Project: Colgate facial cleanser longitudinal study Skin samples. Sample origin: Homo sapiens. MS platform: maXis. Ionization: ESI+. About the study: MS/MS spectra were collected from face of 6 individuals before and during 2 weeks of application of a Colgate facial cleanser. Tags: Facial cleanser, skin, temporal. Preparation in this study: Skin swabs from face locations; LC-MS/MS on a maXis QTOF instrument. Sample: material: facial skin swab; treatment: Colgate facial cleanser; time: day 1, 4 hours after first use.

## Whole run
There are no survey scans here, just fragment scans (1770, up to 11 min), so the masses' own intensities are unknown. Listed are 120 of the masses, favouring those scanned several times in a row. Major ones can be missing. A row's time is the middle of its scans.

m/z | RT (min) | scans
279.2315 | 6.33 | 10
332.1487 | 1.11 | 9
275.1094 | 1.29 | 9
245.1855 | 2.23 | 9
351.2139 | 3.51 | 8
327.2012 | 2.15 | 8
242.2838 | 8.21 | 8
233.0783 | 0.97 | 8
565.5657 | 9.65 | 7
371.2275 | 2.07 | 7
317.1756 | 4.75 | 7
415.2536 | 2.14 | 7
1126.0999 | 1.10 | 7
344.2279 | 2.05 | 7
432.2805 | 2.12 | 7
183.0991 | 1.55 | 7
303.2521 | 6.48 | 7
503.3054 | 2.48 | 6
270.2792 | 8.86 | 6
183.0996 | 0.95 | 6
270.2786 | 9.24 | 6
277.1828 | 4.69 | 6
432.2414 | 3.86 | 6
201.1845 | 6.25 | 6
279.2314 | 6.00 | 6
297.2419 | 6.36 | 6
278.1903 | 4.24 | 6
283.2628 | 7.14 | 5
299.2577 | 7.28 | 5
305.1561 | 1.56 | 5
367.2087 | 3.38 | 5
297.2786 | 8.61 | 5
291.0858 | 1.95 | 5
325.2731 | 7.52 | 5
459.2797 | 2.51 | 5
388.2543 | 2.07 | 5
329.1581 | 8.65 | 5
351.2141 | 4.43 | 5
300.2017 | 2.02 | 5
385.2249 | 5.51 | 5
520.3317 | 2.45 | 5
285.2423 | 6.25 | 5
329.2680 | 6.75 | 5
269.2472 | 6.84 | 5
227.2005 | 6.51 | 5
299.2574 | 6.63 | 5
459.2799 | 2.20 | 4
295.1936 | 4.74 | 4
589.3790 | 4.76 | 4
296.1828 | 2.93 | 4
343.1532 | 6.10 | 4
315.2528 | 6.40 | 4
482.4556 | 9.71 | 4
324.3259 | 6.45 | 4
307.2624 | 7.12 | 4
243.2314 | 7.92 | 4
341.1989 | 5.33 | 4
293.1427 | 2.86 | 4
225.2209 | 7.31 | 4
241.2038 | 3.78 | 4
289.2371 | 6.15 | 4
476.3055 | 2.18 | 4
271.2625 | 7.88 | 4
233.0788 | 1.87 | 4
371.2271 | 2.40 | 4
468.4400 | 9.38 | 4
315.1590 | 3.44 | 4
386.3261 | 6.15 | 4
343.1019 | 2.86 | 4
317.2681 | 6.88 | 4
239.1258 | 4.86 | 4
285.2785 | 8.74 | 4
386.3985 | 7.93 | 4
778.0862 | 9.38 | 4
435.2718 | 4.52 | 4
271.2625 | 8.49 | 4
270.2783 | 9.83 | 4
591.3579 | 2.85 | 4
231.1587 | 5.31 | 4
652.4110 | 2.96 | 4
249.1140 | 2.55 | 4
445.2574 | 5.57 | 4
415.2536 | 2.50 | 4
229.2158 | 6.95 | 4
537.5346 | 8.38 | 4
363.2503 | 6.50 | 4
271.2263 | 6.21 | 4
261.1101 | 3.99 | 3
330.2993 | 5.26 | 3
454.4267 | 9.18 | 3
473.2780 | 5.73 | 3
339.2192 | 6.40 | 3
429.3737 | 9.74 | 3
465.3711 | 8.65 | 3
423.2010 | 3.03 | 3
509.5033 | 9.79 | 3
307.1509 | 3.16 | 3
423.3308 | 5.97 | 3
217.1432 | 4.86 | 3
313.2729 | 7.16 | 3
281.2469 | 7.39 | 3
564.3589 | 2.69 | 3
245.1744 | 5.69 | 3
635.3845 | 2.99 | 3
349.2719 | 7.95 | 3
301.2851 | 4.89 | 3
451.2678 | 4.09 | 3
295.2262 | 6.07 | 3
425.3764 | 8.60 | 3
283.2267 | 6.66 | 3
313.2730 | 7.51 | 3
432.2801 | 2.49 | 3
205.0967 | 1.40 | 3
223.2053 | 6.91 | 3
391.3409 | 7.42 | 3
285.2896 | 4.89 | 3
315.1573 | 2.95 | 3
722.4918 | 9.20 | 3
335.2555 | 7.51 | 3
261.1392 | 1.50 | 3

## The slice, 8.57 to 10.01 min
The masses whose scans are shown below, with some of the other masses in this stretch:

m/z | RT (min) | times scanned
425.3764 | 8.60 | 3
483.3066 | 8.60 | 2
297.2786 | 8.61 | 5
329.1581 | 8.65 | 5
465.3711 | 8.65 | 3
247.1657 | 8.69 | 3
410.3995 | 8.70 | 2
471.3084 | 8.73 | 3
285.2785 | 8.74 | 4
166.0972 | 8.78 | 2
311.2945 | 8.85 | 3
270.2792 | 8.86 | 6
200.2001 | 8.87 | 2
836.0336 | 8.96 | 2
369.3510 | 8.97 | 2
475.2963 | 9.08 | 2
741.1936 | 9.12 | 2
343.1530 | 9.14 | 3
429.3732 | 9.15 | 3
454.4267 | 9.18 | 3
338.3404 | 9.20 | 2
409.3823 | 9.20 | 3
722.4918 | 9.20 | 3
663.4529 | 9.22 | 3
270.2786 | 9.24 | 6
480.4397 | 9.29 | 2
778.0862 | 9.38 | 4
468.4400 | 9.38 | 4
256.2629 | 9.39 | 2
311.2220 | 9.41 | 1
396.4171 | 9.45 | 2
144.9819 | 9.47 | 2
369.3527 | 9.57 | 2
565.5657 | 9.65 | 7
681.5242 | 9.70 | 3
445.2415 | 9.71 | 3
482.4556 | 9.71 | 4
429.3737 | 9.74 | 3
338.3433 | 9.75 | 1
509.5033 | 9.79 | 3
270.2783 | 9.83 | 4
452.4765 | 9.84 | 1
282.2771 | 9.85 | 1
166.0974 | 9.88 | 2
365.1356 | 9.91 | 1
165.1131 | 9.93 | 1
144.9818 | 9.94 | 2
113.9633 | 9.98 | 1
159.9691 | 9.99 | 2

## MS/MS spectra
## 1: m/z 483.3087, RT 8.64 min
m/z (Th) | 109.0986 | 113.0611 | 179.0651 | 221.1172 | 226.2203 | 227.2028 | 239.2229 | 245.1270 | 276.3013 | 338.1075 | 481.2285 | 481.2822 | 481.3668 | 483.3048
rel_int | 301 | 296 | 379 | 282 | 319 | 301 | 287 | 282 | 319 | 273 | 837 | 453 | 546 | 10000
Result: Best ion formula, uncertain: C30H43O5+. This spectrum alone may not be enough to confirm it.

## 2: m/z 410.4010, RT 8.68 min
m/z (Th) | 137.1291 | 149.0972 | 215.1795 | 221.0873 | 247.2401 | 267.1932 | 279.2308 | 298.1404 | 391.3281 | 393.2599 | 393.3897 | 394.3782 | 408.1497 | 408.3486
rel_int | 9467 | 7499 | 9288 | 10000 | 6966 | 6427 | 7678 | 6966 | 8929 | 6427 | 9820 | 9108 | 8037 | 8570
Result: Best ion formula, uncertain: C26H52NO2+. A better scan would help confirm this.

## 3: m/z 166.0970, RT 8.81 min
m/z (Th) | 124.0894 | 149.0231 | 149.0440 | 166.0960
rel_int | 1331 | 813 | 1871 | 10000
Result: Best ion formula, uncertain: C8H12N3O+. A better scan would help confirm this.

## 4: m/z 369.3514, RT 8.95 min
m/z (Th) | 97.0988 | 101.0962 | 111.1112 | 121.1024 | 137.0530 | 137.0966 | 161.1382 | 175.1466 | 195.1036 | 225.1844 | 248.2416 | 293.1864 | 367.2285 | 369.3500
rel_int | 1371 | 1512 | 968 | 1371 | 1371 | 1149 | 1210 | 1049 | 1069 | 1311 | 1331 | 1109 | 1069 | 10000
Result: Best ion formula, uncertain: C27H45+. A better scan would help confirm this.

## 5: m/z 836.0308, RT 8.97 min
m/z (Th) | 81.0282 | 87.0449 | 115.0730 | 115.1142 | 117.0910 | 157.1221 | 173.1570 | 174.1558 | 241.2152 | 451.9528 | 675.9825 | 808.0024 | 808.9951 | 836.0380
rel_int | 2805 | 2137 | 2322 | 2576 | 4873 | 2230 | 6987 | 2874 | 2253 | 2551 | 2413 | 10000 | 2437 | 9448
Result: Precursor loses C2H4 to 808.0024. By mass alone: 87.0449 C4H7O2+.

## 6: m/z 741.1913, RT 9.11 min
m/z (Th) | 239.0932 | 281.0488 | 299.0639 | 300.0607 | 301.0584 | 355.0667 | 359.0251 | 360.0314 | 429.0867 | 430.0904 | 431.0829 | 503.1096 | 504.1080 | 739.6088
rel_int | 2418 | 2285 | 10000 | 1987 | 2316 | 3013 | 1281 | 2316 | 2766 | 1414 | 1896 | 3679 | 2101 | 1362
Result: No confident match or formula.

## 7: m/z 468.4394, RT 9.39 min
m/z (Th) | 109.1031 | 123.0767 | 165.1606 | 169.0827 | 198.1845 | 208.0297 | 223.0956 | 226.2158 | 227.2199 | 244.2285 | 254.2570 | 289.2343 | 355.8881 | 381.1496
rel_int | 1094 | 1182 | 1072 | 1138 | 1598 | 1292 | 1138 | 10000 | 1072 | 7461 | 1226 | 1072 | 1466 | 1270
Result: Best ion formula, uncertain: C29H58NO3+.
Peaks: 198.1845: C12H24NO+ | 226.2158: C14H28NO+ | 244.2285: C14H30NO2+

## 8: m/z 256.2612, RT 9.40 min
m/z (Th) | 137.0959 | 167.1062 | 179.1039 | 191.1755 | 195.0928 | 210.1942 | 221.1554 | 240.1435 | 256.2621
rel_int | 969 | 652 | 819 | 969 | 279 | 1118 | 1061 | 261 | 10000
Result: Best ion formula, uncertain: C16H34NO+. A better scan would help confirm this.

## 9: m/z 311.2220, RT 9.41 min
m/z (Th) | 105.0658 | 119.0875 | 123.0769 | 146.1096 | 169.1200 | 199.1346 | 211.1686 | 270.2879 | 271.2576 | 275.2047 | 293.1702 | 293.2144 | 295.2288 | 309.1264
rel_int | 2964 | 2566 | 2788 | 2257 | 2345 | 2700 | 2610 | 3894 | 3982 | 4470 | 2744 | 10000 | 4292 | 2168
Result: Best ion formula, uncertain: C18H31O4+. A better scan would help confirm this. Some main peaks are unassigned, so the spectrum may be mixed.

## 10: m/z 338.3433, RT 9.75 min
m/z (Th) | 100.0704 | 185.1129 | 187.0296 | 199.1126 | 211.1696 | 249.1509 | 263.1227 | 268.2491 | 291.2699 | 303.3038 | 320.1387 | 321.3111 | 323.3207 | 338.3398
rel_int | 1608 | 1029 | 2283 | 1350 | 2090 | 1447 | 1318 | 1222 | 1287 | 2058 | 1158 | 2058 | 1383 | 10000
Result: Ion formula C22H44NO+; adduct and structure open. A better scan would help confirm this.

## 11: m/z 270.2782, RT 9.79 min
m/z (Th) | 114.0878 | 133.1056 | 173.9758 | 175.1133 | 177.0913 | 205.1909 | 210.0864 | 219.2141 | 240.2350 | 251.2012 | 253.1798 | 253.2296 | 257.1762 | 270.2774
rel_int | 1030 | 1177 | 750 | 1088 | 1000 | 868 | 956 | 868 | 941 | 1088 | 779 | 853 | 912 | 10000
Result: Best ion formula, uncertain: C17H36NO+. A better scan would help confirm this.

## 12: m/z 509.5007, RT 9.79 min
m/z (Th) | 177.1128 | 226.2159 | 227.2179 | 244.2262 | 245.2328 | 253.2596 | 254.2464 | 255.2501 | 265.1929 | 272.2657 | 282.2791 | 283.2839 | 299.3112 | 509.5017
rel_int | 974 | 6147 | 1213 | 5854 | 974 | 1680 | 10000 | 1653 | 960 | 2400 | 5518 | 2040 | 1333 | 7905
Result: Best ion formula, uncertain: C32H65N2O2+. A better scan would help confirm this.
Chance of each structure for C32H64N2O2 [M+H]+: N-[2-(tetradecanoylamino)ethyl]hexadecanamide, CCCCCCCCCCCCCCCC(=O)NCCNC(=O)CCCCCCCCCCCCC, p=0.10 | other, p=0.90
Peaks: 226.2159: C14H28NO+ | 244.2262: C14H30NO2+ | 254.2464: C16H32NO+ | 282.2791: C18H36NO+ | 509.5017: C32H65N2O2+ precursor

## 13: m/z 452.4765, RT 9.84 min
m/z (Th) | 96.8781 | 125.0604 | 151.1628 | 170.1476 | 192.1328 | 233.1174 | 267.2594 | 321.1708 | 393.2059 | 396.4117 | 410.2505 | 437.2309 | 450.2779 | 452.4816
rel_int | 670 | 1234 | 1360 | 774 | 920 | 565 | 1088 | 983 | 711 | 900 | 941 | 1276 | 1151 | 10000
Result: Precursor loses C4H8 to 396.4117. By mass alone: 125.0604 C7H9O2+.

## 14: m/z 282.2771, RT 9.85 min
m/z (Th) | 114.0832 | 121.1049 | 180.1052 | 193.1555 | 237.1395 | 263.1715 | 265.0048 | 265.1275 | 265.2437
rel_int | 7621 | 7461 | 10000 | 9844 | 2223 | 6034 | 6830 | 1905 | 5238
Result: Best ion formula, uncertain: C18H36NO+. A better scan would help confirm this.

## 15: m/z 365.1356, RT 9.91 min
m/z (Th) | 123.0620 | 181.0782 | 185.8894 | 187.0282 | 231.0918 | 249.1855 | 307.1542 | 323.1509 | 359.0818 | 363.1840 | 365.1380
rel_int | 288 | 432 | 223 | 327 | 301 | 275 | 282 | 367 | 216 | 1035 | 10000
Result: Best ion formula, uncertain: C20H22NaO5+. This ion alone may not settle the call.

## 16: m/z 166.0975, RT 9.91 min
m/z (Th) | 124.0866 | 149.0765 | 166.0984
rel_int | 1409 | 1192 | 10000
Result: C8H12N3O+; most likely C8H11N3O as [M+H]+. No structure assigned.
Peaks: 124.0866: C6H10N3+ loss of C2H2O | 166.0984: C8H12N3O+ precursor

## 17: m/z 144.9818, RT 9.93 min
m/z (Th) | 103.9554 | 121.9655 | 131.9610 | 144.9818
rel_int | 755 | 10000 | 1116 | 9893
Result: Likely inorganic or metal-containing ion.

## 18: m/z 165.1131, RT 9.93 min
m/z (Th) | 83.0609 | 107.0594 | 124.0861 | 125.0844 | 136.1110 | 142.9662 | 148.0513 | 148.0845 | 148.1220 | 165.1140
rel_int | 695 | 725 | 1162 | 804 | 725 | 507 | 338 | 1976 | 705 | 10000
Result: Best ion formula, uncertain: C8H13N4+. A better scan would help confirm this.

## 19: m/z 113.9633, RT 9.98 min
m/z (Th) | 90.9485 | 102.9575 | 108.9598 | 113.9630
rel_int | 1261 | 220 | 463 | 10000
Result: Reads as iron adduct ion (FeC2H4NO+). A better scan would help confirm this.

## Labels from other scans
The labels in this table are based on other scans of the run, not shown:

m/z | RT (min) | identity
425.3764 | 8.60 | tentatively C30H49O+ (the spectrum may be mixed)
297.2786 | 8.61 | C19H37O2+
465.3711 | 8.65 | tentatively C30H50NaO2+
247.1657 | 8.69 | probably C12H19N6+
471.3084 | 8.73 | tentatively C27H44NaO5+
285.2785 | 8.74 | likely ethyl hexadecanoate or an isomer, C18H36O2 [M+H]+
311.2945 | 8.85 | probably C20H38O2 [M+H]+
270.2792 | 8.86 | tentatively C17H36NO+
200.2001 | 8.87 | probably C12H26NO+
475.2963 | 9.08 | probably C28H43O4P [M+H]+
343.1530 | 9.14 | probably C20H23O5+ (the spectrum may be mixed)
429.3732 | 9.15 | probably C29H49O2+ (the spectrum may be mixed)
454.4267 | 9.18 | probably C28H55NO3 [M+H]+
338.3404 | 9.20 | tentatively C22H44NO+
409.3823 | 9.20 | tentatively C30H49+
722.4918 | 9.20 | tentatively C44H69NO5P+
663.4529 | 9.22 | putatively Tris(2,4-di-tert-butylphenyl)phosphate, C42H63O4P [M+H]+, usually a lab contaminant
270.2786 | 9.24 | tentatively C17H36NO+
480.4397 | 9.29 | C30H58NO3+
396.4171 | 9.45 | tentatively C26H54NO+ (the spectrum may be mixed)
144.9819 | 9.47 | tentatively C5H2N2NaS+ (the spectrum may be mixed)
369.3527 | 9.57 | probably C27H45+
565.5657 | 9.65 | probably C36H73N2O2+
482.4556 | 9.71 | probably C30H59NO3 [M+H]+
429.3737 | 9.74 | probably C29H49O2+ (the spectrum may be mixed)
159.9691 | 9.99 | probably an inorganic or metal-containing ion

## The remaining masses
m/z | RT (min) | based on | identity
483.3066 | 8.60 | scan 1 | tentatively C30H43O5+
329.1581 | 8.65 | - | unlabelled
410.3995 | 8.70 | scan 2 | tentatively C26H52NO2+
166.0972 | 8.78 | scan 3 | tentatively C8H12N3O+
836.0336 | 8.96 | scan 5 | unlabelled
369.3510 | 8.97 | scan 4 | tentatively C27H45+
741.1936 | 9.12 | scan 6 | unlabelled
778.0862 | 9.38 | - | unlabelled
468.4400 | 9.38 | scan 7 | tentatively C29H58NO3+
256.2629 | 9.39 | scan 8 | tentatively C16H34NO+
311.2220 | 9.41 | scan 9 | tentatively C18H31O4+ (the spectrum may be mixed)
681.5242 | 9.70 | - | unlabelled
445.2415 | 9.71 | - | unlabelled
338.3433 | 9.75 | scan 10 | probably C22H44NO+
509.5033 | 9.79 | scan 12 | tentatively C32H65N2O2+
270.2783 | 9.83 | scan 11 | tentatively C17H36NO+
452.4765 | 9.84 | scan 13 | unlabelled
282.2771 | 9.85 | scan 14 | tentatively C18H36NO+
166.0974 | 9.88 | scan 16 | probably C8H11N3O [M+H]+
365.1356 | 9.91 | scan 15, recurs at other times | tentatively C20H22NaO5+ (perhaps background, or a peak's tail)
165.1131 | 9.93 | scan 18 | tentatively C8H13N4+
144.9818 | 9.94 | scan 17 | probably an inorganic or metal-containing ion
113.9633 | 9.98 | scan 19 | probably an iron adduct ion